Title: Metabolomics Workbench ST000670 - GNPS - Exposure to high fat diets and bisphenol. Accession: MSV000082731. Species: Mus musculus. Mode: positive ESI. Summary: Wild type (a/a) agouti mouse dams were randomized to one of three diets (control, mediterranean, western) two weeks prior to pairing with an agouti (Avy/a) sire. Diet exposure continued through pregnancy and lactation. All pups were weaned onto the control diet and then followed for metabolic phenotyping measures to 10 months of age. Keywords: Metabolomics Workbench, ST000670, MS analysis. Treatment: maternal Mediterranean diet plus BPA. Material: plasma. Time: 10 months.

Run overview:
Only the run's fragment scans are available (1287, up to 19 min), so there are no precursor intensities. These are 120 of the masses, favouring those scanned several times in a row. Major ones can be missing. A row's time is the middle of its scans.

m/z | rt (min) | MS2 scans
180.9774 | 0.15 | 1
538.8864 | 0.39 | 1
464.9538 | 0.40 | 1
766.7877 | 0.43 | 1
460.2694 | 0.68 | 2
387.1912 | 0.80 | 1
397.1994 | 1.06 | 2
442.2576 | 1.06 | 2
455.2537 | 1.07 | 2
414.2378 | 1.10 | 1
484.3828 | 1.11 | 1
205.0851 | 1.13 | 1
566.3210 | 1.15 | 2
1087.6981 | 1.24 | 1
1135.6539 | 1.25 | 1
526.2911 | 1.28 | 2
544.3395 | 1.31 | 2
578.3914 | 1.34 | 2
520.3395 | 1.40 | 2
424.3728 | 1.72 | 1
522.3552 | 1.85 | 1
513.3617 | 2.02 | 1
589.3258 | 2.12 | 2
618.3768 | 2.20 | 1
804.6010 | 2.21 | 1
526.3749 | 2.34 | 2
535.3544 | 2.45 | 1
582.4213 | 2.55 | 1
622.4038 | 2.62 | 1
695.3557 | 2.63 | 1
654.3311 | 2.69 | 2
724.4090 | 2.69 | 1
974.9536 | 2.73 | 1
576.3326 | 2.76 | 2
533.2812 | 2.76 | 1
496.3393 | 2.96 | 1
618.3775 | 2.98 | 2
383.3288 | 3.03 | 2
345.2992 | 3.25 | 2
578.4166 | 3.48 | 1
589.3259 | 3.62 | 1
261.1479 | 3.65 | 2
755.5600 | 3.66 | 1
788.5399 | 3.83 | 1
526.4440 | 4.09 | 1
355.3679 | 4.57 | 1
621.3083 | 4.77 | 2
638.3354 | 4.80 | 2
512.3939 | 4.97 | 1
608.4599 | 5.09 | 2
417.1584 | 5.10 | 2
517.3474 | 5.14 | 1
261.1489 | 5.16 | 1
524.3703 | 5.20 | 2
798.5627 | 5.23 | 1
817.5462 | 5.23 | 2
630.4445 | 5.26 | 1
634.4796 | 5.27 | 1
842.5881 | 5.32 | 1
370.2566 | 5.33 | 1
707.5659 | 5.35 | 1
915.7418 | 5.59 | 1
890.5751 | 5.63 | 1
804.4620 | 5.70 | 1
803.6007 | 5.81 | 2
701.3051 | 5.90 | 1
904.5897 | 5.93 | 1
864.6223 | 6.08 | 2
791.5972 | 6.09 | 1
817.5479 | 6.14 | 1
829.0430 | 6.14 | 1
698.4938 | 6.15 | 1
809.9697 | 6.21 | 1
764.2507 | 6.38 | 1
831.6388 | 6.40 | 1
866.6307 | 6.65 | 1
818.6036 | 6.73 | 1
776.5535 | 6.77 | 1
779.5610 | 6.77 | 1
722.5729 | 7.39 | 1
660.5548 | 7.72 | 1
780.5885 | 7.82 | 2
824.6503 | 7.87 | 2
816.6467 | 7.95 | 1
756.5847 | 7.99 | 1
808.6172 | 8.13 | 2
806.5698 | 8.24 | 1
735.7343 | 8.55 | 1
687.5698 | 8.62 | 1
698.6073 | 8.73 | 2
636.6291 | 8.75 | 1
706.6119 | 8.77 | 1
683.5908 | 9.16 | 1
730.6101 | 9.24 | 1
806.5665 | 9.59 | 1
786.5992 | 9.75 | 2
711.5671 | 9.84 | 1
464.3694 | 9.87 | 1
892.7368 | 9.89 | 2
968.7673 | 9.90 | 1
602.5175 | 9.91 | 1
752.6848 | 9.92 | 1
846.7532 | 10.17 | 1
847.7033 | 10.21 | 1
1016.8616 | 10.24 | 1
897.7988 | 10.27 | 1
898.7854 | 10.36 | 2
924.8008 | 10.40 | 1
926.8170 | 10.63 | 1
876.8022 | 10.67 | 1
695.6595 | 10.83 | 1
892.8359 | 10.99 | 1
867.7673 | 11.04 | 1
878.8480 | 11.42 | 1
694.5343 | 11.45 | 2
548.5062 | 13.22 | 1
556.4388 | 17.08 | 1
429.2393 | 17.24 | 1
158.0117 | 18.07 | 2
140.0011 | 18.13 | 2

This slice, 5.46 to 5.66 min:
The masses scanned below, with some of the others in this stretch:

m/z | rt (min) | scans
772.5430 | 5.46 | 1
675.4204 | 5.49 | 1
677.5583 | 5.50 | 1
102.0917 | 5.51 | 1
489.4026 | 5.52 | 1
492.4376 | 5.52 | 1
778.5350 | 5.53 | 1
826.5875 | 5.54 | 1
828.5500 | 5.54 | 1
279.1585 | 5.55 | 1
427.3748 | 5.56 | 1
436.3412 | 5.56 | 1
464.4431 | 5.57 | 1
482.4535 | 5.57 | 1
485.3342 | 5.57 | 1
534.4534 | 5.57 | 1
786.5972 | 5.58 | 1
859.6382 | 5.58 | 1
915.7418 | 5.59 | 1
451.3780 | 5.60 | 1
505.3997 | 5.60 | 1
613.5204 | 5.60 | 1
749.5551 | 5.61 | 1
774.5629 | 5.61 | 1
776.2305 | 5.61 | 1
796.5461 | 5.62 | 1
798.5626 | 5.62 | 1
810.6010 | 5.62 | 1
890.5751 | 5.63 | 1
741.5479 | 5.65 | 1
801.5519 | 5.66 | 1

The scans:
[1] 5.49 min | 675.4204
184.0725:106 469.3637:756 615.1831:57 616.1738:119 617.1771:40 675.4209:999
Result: Ion C40H60NaO7+, likely [M+Na]+ of C40H60O7; structure open. Another ion of the same compound would help confirm this. Estimated probability 0.74.

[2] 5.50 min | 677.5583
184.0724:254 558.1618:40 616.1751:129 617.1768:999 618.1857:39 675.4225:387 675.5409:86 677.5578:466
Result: Tentative composition C37H78N2O6P+. Some main peaks are unassigned, so the spectrum may be mixed.

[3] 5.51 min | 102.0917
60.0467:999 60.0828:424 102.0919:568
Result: Tentative composition C5H12NO+.

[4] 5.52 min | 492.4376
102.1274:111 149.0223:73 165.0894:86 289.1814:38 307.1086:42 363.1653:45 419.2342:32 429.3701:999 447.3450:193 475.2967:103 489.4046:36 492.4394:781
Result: By mass alone: 102.1274 C6H16N+. Formula candidates: C31H58NO3+, score 0.25. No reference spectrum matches.

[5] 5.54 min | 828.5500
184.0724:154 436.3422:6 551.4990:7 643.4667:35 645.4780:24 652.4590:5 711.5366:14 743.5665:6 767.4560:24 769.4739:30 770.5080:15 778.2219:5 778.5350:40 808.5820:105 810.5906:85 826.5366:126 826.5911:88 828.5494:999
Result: Tentative composition C48H79NO8P+. This scan alone may not settle the call.

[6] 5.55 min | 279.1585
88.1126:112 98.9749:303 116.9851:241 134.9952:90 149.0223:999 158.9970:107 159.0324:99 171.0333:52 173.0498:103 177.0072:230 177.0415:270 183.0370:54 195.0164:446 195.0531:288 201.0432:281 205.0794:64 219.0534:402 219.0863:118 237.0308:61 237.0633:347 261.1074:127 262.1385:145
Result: Ion C16H23O4+, likely [M+H]+ of C16H22O4; structure open. Some main peaks are unassigned, so the spectrum may be mixed.

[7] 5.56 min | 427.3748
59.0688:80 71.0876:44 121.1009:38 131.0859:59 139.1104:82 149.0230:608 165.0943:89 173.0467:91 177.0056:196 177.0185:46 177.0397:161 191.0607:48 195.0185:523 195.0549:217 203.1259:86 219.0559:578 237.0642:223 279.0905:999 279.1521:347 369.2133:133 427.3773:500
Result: Tentative composition C26H51O4+. This scan alone may not settle the call. Some main peaks are unassigned, so the spectrum may be mixed.

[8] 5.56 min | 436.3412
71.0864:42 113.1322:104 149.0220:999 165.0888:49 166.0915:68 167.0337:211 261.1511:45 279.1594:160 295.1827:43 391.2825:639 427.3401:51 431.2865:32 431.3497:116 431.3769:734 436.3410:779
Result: Tentative composition C26H46NO4+. Estimated probability 0.66. Likely class: Benzene and substituted derivatives.
Peak assignments: 436.3410: precursor; 391.2825: C24H39O4+ (loss of C2H7N); 279.1594: C16H23O4+ (loss of C10H23N); 167.0337: C8H7O4+; 149.0220: C8H5O3+; 113.1322: C8H17+; 71.0864: C5H11+

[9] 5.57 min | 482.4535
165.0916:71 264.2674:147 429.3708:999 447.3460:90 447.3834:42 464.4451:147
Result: Tentative composition C30H60NO3+. This scan alone may not settle the call. Some main peaks are unassigned, so the spectrum may be mixed.

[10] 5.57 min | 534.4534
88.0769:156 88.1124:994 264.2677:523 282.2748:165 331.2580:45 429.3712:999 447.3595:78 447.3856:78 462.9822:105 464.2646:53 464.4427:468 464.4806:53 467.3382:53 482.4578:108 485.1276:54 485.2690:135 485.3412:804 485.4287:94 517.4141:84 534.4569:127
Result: Tentative composition C33H60NO4+. This scan alone may not settle the call. Estimated probability 0.67.
Peak assignments: 534.4569: precursor; 464.4427: C30H58NO2+ (loss of C3H2O2); 429.3712: C29H49O2+ (loss of C4H11NO2); 264.2677: C18H34N+; 88.1124: C5H14N+

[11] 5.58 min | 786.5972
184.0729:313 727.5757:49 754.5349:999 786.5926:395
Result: Tentative composition C44H85NO8P+. Some main peaks are unassigned, so the spectrum may be mixed.

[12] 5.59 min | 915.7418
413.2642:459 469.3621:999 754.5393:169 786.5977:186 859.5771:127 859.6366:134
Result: Ion formula C58H100NaO6+; adduct and structure open. Estimated probability 0.94.
Peak assignments: 469.3621: C29H50NaO3+; 413.2642: C24H38NaO4+

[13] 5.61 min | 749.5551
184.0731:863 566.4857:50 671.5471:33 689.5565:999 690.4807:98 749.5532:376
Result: Tentative composition C41H79N2NaO6P+. Another ion of the same compound would help confirm this.

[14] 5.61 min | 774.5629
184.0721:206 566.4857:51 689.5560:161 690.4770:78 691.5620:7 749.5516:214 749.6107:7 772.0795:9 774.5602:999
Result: Tentative composition C42H81NO9P+. Estimated probability 0.52.
Peak assignments: 774.5602: precursor; 184.0721: C5H15NO4P+

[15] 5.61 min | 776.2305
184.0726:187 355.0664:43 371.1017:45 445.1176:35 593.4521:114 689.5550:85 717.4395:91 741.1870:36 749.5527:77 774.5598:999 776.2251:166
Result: Likely siloxane background ion. This scan alone may not settle the call. Estimated probability 0.93.

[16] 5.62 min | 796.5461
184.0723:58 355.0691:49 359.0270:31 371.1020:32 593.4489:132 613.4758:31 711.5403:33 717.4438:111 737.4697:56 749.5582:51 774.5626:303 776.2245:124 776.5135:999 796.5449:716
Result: Tentative composition C42H80NNaO9P+. Another ion of the same compound would help confirm this.

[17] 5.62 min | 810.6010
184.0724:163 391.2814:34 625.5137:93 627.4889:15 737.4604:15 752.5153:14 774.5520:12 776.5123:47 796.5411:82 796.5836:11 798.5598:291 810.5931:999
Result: Level 3: PC 38:4 | C46H84NO8P | [M+H]+.
Peak assignments: 810.5931: precursor; 391.2814: C24H39O4+; 184.0724: C5H15NO4P+

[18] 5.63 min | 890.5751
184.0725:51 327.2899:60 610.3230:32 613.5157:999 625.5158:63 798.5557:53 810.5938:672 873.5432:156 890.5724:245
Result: Ion formula C46H85NO13P+; adduct and structure open. Estimated probability 0.95. Likely class: Glycerophospholipids. This scan alone may not settle the call.
Peak assignments: 890.5724: precursor; 873.5432: C46H82O13P+ (loss of NH3); 613.5157: C40H69O4+; 327.2899: C20H39O3+; 184.0725: C5H15NO4P+

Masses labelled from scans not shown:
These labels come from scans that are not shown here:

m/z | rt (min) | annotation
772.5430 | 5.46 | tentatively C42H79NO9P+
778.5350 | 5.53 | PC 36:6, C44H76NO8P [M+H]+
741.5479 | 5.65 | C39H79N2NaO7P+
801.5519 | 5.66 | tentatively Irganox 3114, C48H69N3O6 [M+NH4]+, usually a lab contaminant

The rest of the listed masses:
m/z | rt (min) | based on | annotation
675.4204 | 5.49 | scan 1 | probably C40H60O7 [M+Na]+
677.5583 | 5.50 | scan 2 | tentatively C37H78N2O6P+ (the spectrum may be mixed)
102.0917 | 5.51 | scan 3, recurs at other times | tentatively C5H12NO+ (perhaps background, or a peak's tail)
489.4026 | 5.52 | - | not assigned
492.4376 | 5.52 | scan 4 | not assigned
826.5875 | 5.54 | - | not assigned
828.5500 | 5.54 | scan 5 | tentatively C48H79NO8P+
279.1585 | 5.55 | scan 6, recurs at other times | probably C16H22O4 [M+H]+ (the spectrum may be mixed) (perhaps background, or a peak's tail)
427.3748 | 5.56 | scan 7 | tentatively C26H51O4+ (the spectrum may be mixed)
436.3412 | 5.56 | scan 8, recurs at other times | tentatively C26H46NO4+ (perhaps background, or a peak's tail)
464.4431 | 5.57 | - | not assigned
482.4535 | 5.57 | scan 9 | tentatively C30H60NO3+ (the spectrum may be mixed)
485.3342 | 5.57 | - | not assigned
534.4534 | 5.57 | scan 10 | tentatively C33H60NO4+
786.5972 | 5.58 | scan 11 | tentatively C44H85NO8P+ (the spectrum may be mixed)
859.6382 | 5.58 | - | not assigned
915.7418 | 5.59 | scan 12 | C58H100NaO6+
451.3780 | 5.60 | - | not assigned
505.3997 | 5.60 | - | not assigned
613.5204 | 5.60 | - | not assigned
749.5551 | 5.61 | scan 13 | tentatively C41H79N2NaO6P+
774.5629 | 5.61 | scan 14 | tentatively C42H81NO9P+
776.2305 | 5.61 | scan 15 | probably a siloxane background ion
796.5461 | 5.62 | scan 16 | tentatively C42H80NNaO9P+
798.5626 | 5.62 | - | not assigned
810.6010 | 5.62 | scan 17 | PC 38:4, C46H84NO8P [M+H]+
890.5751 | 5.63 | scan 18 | probably C46H85NO13P+